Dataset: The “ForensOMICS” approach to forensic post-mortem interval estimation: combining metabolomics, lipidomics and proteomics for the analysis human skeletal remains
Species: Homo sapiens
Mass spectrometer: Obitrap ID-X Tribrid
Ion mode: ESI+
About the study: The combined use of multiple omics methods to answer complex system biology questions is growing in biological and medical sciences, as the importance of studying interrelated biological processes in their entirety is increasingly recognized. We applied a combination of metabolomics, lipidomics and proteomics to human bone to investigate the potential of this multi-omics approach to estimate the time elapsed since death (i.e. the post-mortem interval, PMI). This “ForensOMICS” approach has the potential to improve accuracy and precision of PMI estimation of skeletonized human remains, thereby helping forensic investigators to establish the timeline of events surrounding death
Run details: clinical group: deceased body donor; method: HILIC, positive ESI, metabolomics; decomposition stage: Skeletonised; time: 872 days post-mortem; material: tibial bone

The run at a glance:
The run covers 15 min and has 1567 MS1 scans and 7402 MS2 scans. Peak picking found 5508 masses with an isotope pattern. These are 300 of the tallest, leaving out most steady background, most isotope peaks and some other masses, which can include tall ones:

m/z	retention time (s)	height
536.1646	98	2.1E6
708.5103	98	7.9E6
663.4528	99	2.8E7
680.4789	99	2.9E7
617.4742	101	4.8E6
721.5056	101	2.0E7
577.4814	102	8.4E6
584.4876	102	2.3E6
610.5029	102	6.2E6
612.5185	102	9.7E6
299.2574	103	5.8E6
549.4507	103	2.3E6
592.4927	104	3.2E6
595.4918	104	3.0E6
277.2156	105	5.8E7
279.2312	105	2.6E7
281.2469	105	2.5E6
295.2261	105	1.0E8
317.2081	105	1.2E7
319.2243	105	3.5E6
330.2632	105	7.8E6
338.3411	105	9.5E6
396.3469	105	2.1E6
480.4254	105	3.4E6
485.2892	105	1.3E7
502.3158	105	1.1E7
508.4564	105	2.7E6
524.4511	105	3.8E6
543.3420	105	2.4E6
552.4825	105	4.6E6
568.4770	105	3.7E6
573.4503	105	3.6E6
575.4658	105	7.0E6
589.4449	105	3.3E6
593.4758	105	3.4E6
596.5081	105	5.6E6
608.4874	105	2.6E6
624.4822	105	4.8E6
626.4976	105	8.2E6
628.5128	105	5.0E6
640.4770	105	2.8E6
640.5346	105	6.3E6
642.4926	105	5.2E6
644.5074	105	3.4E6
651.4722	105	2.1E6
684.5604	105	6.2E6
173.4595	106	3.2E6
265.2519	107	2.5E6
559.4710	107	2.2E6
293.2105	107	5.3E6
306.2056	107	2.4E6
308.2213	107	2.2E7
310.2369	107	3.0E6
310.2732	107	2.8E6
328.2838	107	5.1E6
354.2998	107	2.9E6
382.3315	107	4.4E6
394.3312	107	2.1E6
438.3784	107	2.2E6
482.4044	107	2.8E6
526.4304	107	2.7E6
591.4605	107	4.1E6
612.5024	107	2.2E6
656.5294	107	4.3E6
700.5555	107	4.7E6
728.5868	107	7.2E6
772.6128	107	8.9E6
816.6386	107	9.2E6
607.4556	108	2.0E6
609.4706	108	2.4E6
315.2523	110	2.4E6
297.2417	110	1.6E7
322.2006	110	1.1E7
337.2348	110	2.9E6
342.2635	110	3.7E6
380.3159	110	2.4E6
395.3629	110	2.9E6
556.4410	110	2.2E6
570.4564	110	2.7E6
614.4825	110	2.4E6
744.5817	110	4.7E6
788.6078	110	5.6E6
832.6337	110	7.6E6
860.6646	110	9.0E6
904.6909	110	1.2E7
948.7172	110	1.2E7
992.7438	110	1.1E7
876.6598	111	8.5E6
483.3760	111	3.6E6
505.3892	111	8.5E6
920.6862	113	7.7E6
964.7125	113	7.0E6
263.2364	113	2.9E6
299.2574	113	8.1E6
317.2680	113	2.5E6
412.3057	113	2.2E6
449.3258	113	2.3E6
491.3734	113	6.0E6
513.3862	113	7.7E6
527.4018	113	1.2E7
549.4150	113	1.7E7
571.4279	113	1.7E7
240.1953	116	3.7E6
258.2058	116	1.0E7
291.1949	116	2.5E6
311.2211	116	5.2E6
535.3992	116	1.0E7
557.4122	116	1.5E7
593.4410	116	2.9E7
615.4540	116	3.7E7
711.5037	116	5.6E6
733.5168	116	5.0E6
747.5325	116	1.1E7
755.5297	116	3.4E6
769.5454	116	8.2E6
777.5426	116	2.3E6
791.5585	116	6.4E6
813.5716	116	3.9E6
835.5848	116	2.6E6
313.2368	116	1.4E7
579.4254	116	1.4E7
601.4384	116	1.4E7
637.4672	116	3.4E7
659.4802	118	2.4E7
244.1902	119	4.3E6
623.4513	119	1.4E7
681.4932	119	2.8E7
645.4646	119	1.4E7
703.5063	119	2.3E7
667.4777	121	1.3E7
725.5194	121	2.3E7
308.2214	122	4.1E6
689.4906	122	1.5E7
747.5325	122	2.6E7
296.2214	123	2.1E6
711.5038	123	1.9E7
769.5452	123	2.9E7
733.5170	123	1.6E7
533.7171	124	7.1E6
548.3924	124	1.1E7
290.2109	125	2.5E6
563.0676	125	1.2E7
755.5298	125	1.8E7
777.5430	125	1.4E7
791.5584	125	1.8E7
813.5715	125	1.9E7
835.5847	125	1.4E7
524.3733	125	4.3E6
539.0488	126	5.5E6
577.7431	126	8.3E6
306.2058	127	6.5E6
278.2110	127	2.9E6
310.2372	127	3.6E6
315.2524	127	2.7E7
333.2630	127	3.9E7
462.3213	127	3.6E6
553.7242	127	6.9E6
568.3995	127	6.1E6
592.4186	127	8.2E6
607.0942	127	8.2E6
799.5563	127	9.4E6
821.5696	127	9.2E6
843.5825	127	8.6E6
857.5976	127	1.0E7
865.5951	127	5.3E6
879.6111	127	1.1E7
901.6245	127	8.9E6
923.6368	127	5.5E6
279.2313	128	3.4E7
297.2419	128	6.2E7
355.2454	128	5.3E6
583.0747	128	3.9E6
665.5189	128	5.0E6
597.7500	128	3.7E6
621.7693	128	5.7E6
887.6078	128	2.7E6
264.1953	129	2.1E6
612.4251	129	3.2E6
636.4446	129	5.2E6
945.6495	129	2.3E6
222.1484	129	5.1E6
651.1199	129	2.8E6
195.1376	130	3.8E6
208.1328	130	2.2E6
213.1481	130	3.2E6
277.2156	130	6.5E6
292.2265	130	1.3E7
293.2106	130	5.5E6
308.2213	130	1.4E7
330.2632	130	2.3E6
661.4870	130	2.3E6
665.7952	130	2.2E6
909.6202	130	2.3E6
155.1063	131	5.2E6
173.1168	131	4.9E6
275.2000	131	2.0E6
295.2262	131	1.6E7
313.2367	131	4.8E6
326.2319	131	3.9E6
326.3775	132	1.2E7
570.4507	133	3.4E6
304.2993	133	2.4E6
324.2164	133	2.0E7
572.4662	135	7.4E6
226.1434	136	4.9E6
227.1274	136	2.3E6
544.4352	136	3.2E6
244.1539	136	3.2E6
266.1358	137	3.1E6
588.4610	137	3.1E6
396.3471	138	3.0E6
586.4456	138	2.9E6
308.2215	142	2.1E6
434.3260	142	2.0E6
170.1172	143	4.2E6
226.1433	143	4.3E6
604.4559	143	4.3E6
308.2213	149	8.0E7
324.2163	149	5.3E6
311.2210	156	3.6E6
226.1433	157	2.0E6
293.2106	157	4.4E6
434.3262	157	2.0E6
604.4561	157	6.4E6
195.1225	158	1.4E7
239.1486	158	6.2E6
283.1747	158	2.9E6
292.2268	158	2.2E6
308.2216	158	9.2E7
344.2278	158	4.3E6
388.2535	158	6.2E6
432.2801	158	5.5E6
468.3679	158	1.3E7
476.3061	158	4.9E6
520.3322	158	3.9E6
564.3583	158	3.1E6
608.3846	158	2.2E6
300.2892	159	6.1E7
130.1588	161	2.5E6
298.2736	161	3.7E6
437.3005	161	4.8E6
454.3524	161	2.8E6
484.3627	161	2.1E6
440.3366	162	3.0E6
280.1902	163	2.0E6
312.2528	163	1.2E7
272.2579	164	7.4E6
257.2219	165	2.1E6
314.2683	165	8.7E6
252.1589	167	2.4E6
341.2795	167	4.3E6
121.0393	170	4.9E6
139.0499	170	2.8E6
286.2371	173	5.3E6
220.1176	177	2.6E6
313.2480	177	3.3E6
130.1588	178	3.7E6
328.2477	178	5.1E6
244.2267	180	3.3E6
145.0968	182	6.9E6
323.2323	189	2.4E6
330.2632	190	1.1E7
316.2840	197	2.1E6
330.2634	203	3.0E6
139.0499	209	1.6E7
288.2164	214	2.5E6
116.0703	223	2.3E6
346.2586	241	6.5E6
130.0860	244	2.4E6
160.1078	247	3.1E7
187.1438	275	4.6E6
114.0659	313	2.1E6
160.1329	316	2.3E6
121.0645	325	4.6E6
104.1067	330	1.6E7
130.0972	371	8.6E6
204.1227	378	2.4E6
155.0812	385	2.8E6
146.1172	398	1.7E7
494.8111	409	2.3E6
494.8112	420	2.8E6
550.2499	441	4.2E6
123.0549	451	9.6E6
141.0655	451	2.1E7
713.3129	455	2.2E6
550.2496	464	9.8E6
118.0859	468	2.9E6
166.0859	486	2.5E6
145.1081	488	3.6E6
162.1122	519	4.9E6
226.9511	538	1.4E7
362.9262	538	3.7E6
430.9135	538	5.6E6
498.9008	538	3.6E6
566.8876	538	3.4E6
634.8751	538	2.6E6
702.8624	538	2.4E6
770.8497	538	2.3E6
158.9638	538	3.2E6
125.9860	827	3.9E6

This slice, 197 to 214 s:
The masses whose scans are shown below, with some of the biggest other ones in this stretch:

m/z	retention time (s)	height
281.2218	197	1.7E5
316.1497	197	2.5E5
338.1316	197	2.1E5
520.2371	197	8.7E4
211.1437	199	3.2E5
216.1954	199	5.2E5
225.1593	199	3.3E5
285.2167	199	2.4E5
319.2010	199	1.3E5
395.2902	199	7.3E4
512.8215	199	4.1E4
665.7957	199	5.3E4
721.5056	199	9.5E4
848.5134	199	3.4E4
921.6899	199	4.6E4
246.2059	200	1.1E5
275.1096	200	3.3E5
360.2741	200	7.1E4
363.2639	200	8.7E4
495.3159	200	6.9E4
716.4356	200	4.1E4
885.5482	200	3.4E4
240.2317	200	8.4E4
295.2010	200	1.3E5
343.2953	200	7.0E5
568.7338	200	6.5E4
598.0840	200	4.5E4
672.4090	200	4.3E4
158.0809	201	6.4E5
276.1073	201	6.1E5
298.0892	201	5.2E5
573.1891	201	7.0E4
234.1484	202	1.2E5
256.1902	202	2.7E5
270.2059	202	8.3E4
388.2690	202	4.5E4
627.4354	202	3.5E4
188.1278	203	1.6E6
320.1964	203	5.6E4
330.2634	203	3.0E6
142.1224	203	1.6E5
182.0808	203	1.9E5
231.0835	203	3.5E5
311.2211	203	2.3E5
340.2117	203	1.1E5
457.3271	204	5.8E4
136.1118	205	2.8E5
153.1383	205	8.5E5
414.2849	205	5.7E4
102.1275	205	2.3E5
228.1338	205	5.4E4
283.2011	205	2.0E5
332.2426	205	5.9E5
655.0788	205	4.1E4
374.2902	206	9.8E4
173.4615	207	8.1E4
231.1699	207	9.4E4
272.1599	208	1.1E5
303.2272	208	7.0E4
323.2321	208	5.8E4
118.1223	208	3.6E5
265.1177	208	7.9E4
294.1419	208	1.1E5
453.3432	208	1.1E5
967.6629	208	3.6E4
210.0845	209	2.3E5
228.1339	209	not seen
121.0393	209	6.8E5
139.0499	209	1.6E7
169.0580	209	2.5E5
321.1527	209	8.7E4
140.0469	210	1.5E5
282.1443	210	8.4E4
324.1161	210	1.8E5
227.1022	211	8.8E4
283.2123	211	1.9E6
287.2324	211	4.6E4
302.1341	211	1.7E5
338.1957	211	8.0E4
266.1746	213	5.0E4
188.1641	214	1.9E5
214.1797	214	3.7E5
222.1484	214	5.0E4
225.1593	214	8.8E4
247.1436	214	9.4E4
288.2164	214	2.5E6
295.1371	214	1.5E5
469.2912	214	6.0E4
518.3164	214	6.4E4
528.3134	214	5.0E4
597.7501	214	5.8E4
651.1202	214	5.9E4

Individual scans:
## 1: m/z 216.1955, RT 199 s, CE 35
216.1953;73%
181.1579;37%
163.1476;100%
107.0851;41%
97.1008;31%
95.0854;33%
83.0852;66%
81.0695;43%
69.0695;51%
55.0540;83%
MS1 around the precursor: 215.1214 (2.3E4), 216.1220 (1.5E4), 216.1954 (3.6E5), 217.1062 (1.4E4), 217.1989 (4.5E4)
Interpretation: The ion is C12H26NO2+. (p = 1.00).
Assigned peaks:
  216.1953: precursor
  181.1579: C12H21O+ (H2O + NH3 lost)
  163.1476: C12H19+ (2 H2O + NH3 lost)
  107.0851: C8H11+
  97.1008: C7H13+
  95.0854: C7H11+
  83.0852: C6H11+
  81.0695: C6H9+
  69.0695: C5H9+
  55.0540: C4H7+

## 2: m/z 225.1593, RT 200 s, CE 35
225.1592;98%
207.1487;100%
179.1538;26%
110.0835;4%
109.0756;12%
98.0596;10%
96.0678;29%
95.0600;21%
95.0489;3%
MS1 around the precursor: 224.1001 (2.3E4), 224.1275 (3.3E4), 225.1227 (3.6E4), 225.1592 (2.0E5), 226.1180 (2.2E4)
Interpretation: C12H21N2O2+; most likely C12H20N2O2 as [M+H]+. No structure assigned. (p = 0.98). Likely class: Fatty Acyls.
Assigned peaks:
  225.1592: precursor
  207.1487: C12H19N2O+ (H2O lost)
  179.1538: C11H19N2+ (CH2O2 lost)
  109.0756: C6H9N2+
  98.0596: C5H8NO+
  95.0600: C5H7N2+
Ranked candidates for C12H20N2O2 [M+H]+:
  8-(1-methylimidazol-2-yl)octanoic acid, Cn1ccnc1CCCCCCCC(=O)O 50%
  not listed 50%

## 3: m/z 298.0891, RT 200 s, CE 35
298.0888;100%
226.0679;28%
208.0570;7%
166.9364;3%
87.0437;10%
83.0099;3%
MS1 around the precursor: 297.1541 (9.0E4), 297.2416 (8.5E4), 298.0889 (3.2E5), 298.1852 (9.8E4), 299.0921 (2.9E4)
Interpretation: The ion is C11H17NNaO7+. (p = 0.97).
Assigned peaks:
  298.0888: precursor
  226.0679: C8H13NNaO5+ (C3H4O2 lost)
  208.0570: C8H11NNaO4+ (C3H6O3 lost)
  87.0437: C4H7O2+
  83.0099: C2H4NaO2+
Ranked candidates for C11H17NO7 [M+Na]+:
  CC(O)=NC1C2OCC(O2)C(O)C1OC(C)C(=O)O 14%
  CC(=O)NC1C2COC(O2)C(O)C1OC(C)C(=O)O 6%
  not listed 80%

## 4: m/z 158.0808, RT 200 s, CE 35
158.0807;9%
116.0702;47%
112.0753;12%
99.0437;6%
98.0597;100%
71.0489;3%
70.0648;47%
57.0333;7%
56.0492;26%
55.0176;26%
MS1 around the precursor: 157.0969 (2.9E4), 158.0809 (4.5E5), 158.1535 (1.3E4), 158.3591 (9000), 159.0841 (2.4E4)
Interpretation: Level 3: related to the [M+H]+ ion of 1-Acetylpiperidine-4-carboxylic acid, CC(=O)N1CCC(C(=O)O)CC1, with -CH2 (-14.0157 Da). That gives C7H11NO3 ([M+H]+). Reads as one CH2 fewer (demethylated form or lower homolog). Treat the relationship as a lead only.
Assigned peaks:
  158.0807: precursor
  116.0702: C5H10NO2+ (C2H2O lost)
  112.0753: C6H10NO+ (CH2O2 lost)
  98.0597: C5H8NO+ (C2H4O2 lost)
  70.0648: C4H8N+ (C3H4O3 lost)
  56.0492: C3H6N+
  55.0176: C3H3O+

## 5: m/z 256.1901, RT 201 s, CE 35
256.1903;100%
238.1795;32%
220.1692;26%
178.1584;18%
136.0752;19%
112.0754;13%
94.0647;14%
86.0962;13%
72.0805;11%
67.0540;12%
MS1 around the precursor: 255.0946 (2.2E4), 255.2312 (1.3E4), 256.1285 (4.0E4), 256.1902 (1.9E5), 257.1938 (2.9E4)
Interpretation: The ion is C14H26NO3+. (p = 1.00).
Assigned peaks:
  256.1903: precursor
  238.1795: C14H24NO2+ (H2O lost)
  220.1692: C14H22NO+ (2 H2O lost)
  178.1584: C12H20N+ (C2H6O3 lost)
  136.0752: C8H10NO+
  112.0754: C6H10NO+
  94.0647: C6H8N+
  86.0962: C5H12N+
  72.0805: C4H10N+
  67.0540: C5H7+

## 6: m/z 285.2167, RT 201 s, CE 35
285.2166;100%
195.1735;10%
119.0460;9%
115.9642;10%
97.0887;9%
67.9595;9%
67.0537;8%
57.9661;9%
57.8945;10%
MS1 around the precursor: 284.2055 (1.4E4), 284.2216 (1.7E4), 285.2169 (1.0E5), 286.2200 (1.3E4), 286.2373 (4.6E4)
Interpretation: Tentative composition C15H29N2O3+. A better scan would help confirm this.

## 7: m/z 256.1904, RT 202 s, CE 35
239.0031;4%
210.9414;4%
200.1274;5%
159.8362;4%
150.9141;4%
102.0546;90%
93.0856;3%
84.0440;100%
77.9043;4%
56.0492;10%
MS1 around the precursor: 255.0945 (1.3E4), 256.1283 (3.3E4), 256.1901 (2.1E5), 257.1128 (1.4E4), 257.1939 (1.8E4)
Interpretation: The ion is C14H26NO3+. (p = 0.93). Likely class: Carboxylic acids and derivatives.
Assigned peaks:
  200.1274: C10H18NO3+ (C4H8 lost)
  102.0546: C4H8NO2+
  84.0440: C4H6NO+
  56.0492: C3H6N+
Ranked candidates for C14H25NO3 [M+H]+:
  2-(decanoylamino)but-2-enoic acid, CC=C(NC(=O)CCCCCCCCC)C(=O)O 12%
  not listed 88%

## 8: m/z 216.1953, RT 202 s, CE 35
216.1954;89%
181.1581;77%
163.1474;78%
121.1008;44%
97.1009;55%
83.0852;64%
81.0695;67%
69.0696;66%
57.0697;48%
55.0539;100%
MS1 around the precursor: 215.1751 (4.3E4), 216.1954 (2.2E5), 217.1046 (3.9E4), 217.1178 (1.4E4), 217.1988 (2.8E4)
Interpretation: The ion is C12H26NO2+. (p = 1.00).
Assigned peaks:
  216.1954: precursor
  181.1581: C12H21O+ (H2O + NH3 lost)
  163.1474: C12H19+ (2 H2O + NH3 lost)
  121.1008: C9H13+
  97.1009: C7H13+
  83.0852: C6H11+
  81.0695: C6H9+
  69.0696: C5H9+
  57.0697: C4H9+
  55.0539: C4H7+

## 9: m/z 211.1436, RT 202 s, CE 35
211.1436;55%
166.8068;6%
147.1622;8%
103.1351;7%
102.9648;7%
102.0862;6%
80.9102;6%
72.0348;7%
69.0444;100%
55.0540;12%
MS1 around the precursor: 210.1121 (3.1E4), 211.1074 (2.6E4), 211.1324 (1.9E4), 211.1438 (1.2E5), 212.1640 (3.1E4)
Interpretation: The ion is C11H19N2O2+. (p = 0.98).
Assigned peaks:
  211.1436: precursor
  69.0444: C3H5N2+
  55.0540: C4H7+
Ranked candidates for C11H18N2O2 [M+H]+:
  8-imidazol-1-yloctanoic acid, O=C(O)CCCCCCCn1ccnc1 20%
  7-imidazol-1-yloctanoic acid, CC(CCCCCC(=O)O)n1ccnc1 3%
  not listed 77%

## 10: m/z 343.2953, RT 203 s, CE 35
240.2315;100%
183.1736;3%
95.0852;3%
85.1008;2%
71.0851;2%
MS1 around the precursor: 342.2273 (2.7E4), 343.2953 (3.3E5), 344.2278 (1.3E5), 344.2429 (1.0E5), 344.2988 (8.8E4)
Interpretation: Lauramidopropyl betaine, C19H39N2O3, [M]+, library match (level 2). SMILES CCCCCCCCCCCC(=O)NCCC[N+](C)(C)CC(=O)O The spectrum does not place double bonds or branches.
Assigned peaks:
  240.2315: C15H30NO+
  95.0852: C7H11+
  85.1008: C6H13+
  71.0851: C5H11+

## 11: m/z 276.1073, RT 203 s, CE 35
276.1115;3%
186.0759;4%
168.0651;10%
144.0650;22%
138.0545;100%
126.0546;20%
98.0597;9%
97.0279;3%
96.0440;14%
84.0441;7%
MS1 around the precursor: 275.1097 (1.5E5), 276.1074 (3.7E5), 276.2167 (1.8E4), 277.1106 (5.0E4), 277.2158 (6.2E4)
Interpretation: Appears at about the same time as scan 3, and together they fit one molecule, C11H17NO7, as [M+Na]+ there and [M+H]+ here. Without that clue: [M+H-H2O]+ of C11H19NO8; best candidate, uncertain: N-Acetylmuramic Acid, CC(=O)NC1C(O)OC(CO)C(O)C1OC(C)C(=O)O. (p = 0.67).
Assigned peaks:
  168.0651: C8H10NO3+
  144.0650: C6H10NO3+
  138.0545: C7H8NO2+
  126.0546: C6H8NO2+
  98.0597: C5H8NO+
  96.0440: C5H6NO+
  84.0441: C4H6NO+
Ranked candidates:
  N-Acetylmuramic Acid, CC(=O)NC1C(O)OC(CO)C(O)C1OC(C)C(=O)O as [M+H-H2O]+ 67%
  CC(O)=NC1C2OCC(O2)C(O)C1OC(C)C(=O)O as [M+H]+ 13%
  not listed 20%

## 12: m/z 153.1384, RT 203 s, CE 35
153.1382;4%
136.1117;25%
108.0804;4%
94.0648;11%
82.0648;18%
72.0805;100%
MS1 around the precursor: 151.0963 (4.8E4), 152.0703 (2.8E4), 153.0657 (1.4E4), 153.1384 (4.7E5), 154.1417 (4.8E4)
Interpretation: The ion is C9H17N2+. (p = 1.00).
Assigned peaks:
  153.1382: precursor
  136.1117: C9H14N+ (NH3 lost)
  108.0804: C7H10N+ (C2H7N lost)
  94.0648: C6H8N+ (C3H9N lost)
  82.0648: C5H8N+ (C4H9N lost)
  72.0805: C4H10N+ (C5H7N lost)

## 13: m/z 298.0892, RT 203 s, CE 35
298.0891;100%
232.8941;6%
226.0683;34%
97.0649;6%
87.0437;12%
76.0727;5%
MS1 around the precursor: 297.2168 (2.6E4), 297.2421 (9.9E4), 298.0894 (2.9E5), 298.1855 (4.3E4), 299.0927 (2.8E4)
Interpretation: Tentative composition C11H17NNaO7+. (p = 0.52).
Assigned peaks:
  298.0891: precursor
  226.0683: C8H13NNaO5+ (C3H4O2 lost)
  97.0649: C6H9O+
  87.0437: C4H7O2+

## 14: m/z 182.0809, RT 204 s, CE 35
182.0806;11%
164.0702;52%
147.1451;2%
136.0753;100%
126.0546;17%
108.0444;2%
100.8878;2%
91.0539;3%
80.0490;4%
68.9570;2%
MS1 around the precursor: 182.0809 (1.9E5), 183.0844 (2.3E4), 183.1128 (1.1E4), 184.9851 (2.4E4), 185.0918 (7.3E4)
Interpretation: C9H12NO3+; most likely C9H11NO3 as [M+H]+. No structure assigned. (p = 0.98).
Assigned peaks:
  182.0806: precursor
  164.0702: C9H10NO2+ (H2O lost)
  136.0753: C8H10NO+ (CH2O2 lost)
  126.0546: C6H8NO2+ (C3H4O lost)

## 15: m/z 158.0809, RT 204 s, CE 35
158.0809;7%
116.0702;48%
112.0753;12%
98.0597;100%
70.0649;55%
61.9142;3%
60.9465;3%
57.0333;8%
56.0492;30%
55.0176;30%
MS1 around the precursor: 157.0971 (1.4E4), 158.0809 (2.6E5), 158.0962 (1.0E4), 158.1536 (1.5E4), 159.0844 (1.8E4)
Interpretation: The ion is C7H12NO3+. (p = 1.00).
Assigned peaks:
  158.0809: precursor
  116.0702: C5H10NO2+ (C2H2O lost)
  112.0753: C6H10NO+ (CH2O2 lost)
  98.0597: C5H8NO+ (C2H4O2 lost)
  70.0649: C4H8N+ (C3H4O3 lost)
  57.0333: C3H5O+
  56.0492: C3H6N+
  55.0176: C3H3O+

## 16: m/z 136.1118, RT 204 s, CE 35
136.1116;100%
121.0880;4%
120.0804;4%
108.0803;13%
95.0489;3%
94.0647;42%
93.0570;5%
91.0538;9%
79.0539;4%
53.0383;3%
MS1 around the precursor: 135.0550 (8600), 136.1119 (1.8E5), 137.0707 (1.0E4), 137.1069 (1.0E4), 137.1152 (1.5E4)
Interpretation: Elutes with scan 12, which has this ion among its fragments, so it may be a piece broken off in the ion source. Without that clue: The ion is C9H14N+. (p = 1.00).
Assigned peaks:
  136.1116: precursor
  120.0804: C8H10N+ (CH4 lost)
  108.0803: C7H10N+ (C2H4 lost)
  94.0647: C6H8N+ (C3H6 lost)
  93.0570: C6H7N+•
  91.0538: C7H7+ (C2H7N lost)
  79.0539: C6H7+ (C3H7N lost)
  53.0383: C4H5+ (C5H9N lost)

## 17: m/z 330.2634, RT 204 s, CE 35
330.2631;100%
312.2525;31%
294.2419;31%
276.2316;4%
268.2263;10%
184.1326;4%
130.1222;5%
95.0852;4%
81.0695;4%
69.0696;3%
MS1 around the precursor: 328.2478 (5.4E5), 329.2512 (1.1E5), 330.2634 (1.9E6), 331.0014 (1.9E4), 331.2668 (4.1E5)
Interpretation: C18H36NO4+; most likely C18H35NO4 as [M+H]+. No structure assigned. (p = 0.81).
Assigned peaks:
  330.2631: precursor
  312.2525: C18H34NO3+ (H2O lost)
  294.2419: C18H32NO2+ (2 H2O lost)
  276.2316: C18H30NO+ (3 H2O lost)
  268.2263: C16H30NO2+ (C2H6O2 lost)
  184.1326: C10H18NO2+
  130.1222: C7H16NO+
  95.0852: C7H11+
  81.0695: C6H9+
  69.0696: C5H9+

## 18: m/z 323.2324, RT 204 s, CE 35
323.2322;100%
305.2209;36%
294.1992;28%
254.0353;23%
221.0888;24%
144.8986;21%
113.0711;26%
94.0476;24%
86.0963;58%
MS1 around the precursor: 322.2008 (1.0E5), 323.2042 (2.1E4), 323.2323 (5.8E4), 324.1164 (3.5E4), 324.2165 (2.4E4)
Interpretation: Tentative composition C18H31N2O3+. (p = 0.74).
Assigned peaks:
  323.2322: precursor
  305.2209: C18H29N2O2+ (H2O lost)
  113.0711: C5H9N2O+
  86.0963: C5H12N+

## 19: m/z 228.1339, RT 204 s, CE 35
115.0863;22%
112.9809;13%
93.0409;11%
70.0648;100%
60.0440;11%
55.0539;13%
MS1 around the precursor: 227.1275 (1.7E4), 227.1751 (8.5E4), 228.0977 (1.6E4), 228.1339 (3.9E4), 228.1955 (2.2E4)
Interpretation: Tentative composition C10H18N3O3+. (p = 0.68) The spectrum may be mixed.
Assigned peaks:
  115.0863: C5H11N2O+
  70.0648: C4H8N+
  60.0440: C2H6NO+
  55.0539: C4H7+

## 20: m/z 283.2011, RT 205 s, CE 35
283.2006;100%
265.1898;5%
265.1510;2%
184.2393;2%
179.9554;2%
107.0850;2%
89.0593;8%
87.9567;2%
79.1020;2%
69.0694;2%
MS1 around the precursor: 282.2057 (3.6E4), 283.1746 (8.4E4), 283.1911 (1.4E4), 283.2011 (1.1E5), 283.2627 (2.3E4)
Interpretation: Tentative composition C15H27N2O3+. (p = 0.51) The spectrum may be mixed.
Assigned peaks:
  283.2006: precursor
  265.1898: C15H25N2O2+ (H2O lost)
  107.0850: C8H11+
  69.0694: C5H9+
Ranked candidates for C15H26N2O3 [M+H]+:
  Cadiamine, OCC1CC(C2CCCC(O)=N2)CN2CCC(O)CC12 23%
  not listed 77%

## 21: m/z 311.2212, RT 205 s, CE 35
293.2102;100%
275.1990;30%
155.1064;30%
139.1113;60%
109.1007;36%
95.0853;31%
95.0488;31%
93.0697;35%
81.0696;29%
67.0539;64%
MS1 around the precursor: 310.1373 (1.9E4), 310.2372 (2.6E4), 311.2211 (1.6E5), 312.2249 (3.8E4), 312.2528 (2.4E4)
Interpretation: The ion is C18H31O4+. (p = 1.00).
Assigned peaks:
  293.2102: C18H29O3+ (H2O lost)
  275.1990: C18H27O2+ (2 H2O lost)
  155.1064: C9H15O2+
  139.1113: C9H15O+
  109.1007: C8H13+
  95.0853: C7H11+
  95.0488: C6H7O+
  93.0697: C7H9+
  81.0696: C6H9+
  67.0539: C5H7+

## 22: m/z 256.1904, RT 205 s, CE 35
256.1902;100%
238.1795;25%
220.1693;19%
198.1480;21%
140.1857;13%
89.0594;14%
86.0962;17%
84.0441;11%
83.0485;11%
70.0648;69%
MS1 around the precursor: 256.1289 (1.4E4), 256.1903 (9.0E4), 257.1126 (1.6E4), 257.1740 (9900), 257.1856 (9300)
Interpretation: Tentative composition C14H26NO3+. (p = 0.84).
Assigned peaks:
  256.1902: precursor
  238.1795: C14H24NO2+ (H2O lost)
  220.1693: C14H22NO+ (2 H2O lost)
  198.1480: C11H20NO2+ (C3H6O lost)
  86.0962: C5H12N+
  84.0441: C4H6NO+
  83.0485: C5H7O+
  70.0648: C4H8N+

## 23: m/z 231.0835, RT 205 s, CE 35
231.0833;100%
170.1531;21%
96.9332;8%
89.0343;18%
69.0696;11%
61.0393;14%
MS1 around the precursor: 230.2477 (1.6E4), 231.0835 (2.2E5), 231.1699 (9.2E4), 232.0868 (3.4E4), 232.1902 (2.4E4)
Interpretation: The ion is C8H16NaO6+. This ion alone may not settle the call.

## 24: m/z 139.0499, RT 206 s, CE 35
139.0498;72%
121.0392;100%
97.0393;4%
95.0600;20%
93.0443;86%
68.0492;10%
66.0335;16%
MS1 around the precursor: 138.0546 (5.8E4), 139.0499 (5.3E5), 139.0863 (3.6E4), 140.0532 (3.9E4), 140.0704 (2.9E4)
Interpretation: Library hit: Urocanic acid; C6H6N2O2; [M+H]+; O=C(O)C=Cc1cnc[nH]1. Stereochemistry is not determined.
Assigned peaks:
  139.0498: precursor
  121.0392: C6H5N2O+ (H2O lost)
  97.0393: C4H5N2O+ (C2H2O lost)
  95.0600: C5H7N2+ (CO2 lost)
  93.0443: C5H5N2+ (CH2O2 lost)
  68.0492: C4H6N+ (C2HNO2 lost)
  66.0335: C4H4N+ (C2H3NO2 lost)

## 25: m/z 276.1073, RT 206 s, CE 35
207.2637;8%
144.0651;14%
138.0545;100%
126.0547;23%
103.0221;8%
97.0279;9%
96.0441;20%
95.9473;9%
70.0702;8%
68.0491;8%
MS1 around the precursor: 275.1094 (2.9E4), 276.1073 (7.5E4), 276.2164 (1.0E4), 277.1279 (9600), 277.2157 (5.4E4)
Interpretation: Elutes with scan 3, and together they fit one molecule, C11H17NO7, as [M+Na]+ there and [M+H]+ here. Without that clue: [M+H-H2O]+ of C11H19NO8; best candidate, uncertain: N-Acetylmuramic Acid, CC(=O)NC1C(O)OC(CO)C(O)C1OC(C)C(=O)O. (p = 0.63).
Assigned peaks:
  144.0651: C6H10NO3+
  138.0545: C7H8NO2+
  126.0547: C6H8NO2+
  97.0279: C5H5O2+
  96.0441: C5H6NO+
  68.0491: C4H6N+
Ranked candidates:
  N-Acetylmuramic Acid, CC(=O)NC1C(O)OC(CO)C(O)C1OC(C)C(=O)O as [M+H-H2O]+ 63%
  CC(O)=NC1C2OCC(O2)C(O)C1OC(C)C(=O)O as [M+H]+ 13%
  not listed 24%

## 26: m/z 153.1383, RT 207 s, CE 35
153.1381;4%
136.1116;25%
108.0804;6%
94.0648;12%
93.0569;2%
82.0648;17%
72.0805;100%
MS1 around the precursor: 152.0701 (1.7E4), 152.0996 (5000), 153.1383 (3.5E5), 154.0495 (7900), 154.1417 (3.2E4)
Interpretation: The ion is C9H17N2+. (p = 1.00).
Assigned peaks:
  153.1381: precursor
  136.1116: C9H14N+ (NH3 lost)
  108.0804: C7H10N+ (C2H7N lost)
  94.0648: C6H8N+ (C3H9N lost)
  82.0648: C5H8N+ (C4H9N lost)
  72.0805: C4H10N+ (C5H7N lost)

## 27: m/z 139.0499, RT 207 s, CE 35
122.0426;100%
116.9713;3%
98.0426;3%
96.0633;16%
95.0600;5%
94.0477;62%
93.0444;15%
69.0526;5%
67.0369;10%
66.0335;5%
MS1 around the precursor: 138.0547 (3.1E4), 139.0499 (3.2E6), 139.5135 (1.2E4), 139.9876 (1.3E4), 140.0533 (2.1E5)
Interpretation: C6H7N2O2+; most likely C6H6N2O2 as [M+H]+. No structure assigned. Some main peaks are unassigned, so the spectrum may be mixed.

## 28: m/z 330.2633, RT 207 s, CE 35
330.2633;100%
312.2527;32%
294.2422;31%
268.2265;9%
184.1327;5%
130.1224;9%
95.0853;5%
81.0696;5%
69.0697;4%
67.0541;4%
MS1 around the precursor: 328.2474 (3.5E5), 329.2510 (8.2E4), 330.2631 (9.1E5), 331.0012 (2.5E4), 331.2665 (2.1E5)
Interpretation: C18H36NO4+; most likely C18H35NO4 as [M+H]+. No structure assigned. (p = 0.80).
Assigned peaks:
  330.2633: precursor
  312.2527: C18H34NO3+ (H2O lost)
  294.2422: C18H32NO2+ (2 H2O lost)
  268.2265: C16H30NO2+ (C2H6O2 lost)
  184.1327: C10H18NO2+
  130.1224: C7H16NO+
  95.0853: C7H11+
  81.0696: C6H9+
  69.0697: C5H9+
  67.0541: C5H7+

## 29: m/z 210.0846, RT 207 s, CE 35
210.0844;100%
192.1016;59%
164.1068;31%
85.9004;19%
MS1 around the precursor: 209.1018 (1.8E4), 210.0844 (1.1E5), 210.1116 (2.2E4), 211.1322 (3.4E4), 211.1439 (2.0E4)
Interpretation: Tentative composition C7H13N3NaO3+. This ion alone may not settle the call.

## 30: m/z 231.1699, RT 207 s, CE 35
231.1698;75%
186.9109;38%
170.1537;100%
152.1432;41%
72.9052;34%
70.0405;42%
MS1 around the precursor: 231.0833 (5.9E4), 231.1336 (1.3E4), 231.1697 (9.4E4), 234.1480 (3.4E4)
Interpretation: The ion is C11H23N2O3+. A better scan would help confirm this. (p = 0.96).
Assigned peaks:
  231.1698: precursor
  170.1537: C10H20NO+ (CH3NO2 lost)
  152.1432: C10H18N+ (CH5NO3 lost)

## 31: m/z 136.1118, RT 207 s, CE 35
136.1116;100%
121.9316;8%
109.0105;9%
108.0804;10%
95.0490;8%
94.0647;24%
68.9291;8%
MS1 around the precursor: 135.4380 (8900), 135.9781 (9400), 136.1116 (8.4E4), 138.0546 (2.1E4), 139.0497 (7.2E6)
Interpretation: Comes out with scan 12, whose fragments include this mass, so it may be a piece broken off in the ion source. From this scan alone: The ion is C9H14N+. (p = 1.00).
Assigned peaks:
  136.1116: precursor
  108.0804: C7H10N+ (C2H4 lost)
  94.0647: C6H8N+ (C3H6 lost)

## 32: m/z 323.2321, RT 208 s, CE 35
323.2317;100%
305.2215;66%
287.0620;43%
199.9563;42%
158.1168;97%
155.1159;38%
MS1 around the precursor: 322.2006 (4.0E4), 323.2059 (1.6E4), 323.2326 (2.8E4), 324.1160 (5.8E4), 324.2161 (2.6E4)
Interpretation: Tentative composition C18H31N2O3+. (p = 0.64).
Assigned peaks:
  323.2317: precursor
  305.2215: C18H29N2O2+ (H2O lost)
  158.1168: C8H16NO2+

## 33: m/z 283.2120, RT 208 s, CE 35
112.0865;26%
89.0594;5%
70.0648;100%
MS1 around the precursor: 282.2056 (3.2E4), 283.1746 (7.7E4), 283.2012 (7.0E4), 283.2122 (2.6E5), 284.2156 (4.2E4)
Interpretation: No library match. Tentative formulas, best first: C14H27N4O2+, score 0.72. Assuming C14H27N4O2+: assigned product ions: 112.0865 C5H10N3+, 70.0648 C4H8N+.

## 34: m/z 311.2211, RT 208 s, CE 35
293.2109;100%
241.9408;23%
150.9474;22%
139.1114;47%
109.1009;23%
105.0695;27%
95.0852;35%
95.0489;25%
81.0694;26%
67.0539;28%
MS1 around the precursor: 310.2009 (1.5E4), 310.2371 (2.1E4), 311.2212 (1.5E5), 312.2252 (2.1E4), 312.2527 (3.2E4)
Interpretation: The ion is C18H31O4+. (p = 0.99).
Assigned peaks:
  293.2109: C18H29O3+ (H2O lost)
  139.1114: C9H15O+
  109.1009: C8H13+
  105.0695: C8H9+
  95.0852: C7H11+
  95.0489: C6H7O+
  81.0694: C6H9+
  67.0539: C5H7+

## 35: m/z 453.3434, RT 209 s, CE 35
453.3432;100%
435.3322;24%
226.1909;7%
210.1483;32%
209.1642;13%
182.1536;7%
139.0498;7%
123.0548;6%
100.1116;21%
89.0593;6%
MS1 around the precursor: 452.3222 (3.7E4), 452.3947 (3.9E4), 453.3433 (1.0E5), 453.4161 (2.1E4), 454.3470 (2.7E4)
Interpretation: The ion is C24H45N4O4+. (p = 1.00). Likely class: Lactams.
Assigned peaks:
  453.3432: precursor
  435.3322: C24H43N4O3+ (H2O lost)
  226.1909: C12H24N3O+
  210.1483: C12H20NO2+
  209.1642: C12H21N2O+
  182.1536: C11H20NO+
  139.0498: C6H7N2O2+
  123.0548: C6H7N2O+
  100.1116: C6H14N+

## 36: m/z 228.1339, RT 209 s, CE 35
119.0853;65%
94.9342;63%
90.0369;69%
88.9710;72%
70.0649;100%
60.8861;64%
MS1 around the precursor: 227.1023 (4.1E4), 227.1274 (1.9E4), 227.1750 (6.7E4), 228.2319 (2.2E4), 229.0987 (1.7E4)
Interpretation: The ion is C10H18N3O3+. A better scan would help confirm this.

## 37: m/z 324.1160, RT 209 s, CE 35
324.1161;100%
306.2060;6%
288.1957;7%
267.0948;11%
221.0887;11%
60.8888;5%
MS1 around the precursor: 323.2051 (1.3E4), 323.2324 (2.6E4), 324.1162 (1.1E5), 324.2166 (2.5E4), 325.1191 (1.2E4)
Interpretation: Tentative composition C12H19N3NaO6+. (p = 0.63).
Assigned peaks:
  324.1161: precursor
  267.0948: C10H16N2NaO5+ (C2H3NO lost)
  221.0887: C9H14N2NaO3+
Ranked candidates for C12H19N3O6 [M+Na]+:
  Glypromate, NCC(=O)N1CCCC1C(=O)NC(CCC(=O)O)C(=O)O 49%
  not listed 51%

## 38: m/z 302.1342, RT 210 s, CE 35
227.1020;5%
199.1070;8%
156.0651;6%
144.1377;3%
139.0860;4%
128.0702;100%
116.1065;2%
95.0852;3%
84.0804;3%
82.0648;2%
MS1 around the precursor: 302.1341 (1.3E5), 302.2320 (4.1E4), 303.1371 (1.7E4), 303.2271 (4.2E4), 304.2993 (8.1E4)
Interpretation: C12H20N3O6+; most likely C12H19N3O6 as [M+H]+. No structure assigned. (p = 0.98).
Assigned peaks:
  227.1020: C10H15N2O4+ (C2H5NO2 lost)
  199.1070: C9H15N2O3+
  156.0651: C7H10NO3+
  128.0702: C6H10NO2+
Ranked candidates for C12H19N3O6 [M+H]+:
  COC(=O)N1CCCC1C(=O)NC(C)C(=O)NCC(=O)O (in silico) 21%
  not listed 79%

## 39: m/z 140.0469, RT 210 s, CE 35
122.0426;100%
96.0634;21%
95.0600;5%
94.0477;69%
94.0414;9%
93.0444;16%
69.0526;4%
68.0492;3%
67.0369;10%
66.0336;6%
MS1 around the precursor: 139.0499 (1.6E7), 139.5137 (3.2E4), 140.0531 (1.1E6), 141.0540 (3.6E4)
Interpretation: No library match. No confident formula. The spectrum may be mixed.

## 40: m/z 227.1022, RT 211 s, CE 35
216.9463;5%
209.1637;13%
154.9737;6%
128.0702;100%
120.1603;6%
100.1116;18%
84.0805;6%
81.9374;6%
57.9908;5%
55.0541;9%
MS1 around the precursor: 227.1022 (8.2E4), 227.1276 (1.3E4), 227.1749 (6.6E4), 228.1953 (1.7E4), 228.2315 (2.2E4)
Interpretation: The ion is C10H15N2O4+. (p = 0.99).
Assigned peaks:
  128.0702: C6H10NO2+ (C4H5NO2 lost)
  84.0805: C5H10N+
  55.0541: C4H7+

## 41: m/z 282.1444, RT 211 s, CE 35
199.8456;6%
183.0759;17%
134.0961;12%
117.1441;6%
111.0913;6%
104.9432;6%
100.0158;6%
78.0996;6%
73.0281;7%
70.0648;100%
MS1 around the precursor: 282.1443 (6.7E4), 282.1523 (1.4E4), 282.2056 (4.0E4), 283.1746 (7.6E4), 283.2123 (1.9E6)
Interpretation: Tentative composition C13H20N3O4+. (p = 0.78).
Assigned peaks:
  183.0759: C8H11N2O3+ (C5H9NO lost)
  134.0961: C9H12N+
  111.0913: C6H11N2+
  73.0281: C3H5O2+
  70.0648: C4H8N+

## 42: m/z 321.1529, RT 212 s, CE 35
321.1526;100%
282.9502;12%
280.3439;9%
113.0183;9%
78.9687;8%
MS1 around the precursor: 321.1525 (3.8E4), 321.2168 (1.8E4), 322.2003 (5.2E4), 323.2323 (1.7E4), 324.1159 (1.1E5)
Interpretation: The ion is C13H22N4NaO4+. This ion alone may not settle the call.

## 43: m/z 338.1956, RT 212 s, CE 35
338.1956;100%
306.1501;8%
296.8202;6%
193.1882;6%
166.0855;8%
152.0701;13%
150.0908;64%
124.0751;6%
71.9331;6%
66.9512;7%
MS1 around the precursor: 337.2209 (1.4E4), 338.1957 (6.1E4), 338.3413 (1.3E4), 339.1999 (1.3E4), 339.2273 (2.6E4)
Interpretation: Tentative composition C18H28NO5+. (p = 0.74).
Assigned peaks:
  338.1956: precursor
  166.0855: C9H12NO2+
  152.0701: C8H10NO2+
  150.0908: C9H12NO+
  124.0751: C7H10NO+

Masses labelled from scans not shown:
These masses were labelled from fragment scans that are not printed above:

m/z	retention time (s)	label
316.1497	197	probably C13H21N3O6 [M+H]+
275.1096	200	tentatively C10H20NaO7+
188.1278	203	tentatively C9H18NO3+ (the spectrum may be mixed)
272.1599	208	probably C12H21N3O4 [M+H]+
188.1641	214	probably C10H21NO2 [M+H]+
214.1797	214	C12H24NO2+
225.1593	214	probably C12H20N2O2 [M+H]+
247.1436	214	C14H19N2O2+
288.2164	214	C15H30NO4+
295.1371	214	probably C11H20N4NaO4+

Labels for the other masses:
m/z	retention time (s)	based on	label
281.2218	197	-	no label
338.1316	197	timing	probably [M+Na]+ of the molecule that gives 316.1497 (C13H21N3O6)
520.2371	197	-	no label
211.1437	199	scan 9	C11H19N2O2+
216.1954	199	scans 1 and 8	C12H26NO2+
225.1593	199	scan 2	probably C12H20N2O2 [M+H]+
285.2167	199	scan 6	tentatively C15H29N2O3+
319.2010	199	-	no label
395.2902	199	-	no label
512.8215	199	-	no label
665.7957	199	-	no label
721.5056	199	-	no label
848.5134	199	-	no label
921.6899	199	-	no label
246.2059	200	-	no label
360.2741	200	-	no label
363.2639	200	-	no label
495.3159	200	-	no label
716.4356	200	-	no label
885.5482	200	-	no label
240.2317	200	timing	probably an in-source fragment of the molecule that gives 343.2953 (putatively Lauramidopropyl betaine or an isomer), usually a lab contaminant
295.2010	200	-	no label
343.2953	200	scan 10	putatively Lauramidopropyl betaine or an isomer, C19H39N2O3 [M]+, usually a lab contaminant
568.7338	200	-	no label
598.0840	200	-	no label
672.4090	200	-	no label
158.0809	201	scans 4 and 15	probably C7H11NO3 [M+H]+
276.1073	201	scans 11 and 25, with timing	tentatively N-Acetylmuramic Acid, C11H19NO8 [M+H-H2O]+, though it may just be [M+H]+ of the molecule that gives 298.0892 (C11H17NO7)
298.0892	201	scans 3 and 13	C11H17NNaO7+, which with 573.1891 fits [M+Na]+ of C11H17NO7
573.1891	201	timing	probably [2M+Na]+ of the molecule that gives 298.0892 (C11H17NO7)
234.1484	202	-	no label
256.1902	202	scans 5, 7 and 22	C14H26NO3+
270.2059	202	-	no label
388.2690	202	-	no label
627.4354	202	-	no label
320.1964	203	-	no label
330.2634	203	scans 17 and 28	probably C18H35NO4 [M+H]+
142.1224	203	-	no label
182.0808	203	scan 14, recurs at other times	probably C9H11NO3 [M+H]+ (perhaps background, or a peak's tail)
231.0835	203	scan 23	probably C8H16NaO6+
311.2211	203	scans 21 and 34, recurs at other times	C18H31O4+ (perhaps background, or a peak's tail)
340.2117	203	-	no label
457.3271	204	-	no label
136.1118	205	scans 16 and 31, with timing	C9H14N+, probably an in-source fragment of the molecule that gives 153.1383 (C9H17N2+)
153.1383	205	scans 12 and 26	C9H17N2+
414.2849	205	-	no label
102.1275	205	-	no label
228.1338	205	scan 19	tentatively C10H18N3O3+ (the spectrum may be mixed)
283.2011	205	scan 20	tentatively C15H27N2O3+ (the spectrum may be mixed)
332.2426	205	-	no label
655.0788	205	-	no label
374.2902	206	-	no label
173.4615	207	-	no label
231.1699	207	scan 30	probably C11H23N2O3+
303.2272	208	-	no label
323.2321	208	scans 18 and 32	tentatively C18H31N2O3+
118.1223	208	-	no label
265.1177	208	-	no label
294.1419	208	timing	probably [M+Na]+ of the molecule that gives 272.1599 (C12H21N3O4)
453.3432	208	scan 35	C24H45N4O4+
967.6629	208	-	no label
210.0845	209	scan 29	tentatively C7H13N3NaO3+
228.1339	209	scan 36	probably C10H18N3O3+ (not in the survey scan, so doubtful)
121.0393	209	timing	probably [M+H-H2O]+ of the molecule that gives 139.0499 (putatively Urocanic acid)
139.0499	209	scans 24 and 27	putatively Urocanic acid, C6H6N2O2 [M+H]+
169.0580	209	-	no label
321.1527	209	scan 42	probably C13H22N4NaO4+
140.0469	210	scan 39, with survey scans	probably an isotope peak of 139.0499
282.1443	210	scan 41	tentatively C13H20N3O4+
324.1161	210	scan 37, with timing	probably [M+Na]+ of the molecule that gives 302.1341 (C12H19N3O6)
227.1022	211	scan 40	C10H15N2O4+
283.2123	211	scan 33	no label
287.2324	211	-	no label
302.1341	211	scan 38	probably C12H19N3O6 [M+H]+
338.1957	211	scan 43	tentatively C18H28NO5+
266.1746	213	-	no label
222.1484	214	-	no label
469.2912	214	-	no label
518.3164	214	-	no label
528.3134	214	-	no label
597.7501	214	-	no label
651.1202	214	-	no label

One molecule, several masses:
- At 197 s, 2 masses probably come from one molecule, C13H21N3O6: 316.1497 [M+H]+ and 338.1316 [M+Na]+.
- At 200 s, 2 masses probably come from one molecule, putatively Lauramidopropyl betaine or an isomer (C19H39N2O3), usually a lab contaminant: 343.2953 [M]+ and 240.2317 fragment.
- At 201 s, 2 masses probably come from one molecule, C11H17NO7: 298.0892 [M+Na]+ and 573.1891 [2M+Na]+.
- At 208 s, 2 masses probably come from one molecule, C12H21N3O4: 272.1599 [M+H]+ and 294.1419 [M+Na]+.
- At 209 s, 2 masses probably come from one molecule, putatively Urocanic acid (C6H6N2O2): 139.0499 [M+H]+ and 121.0393 [M+H-H2O]+.
- At 211 s, 2 masses probably come from one molecule, C12H19N3O6: 302.1341 [M+H]+ and 324.1161 [M+Na]+.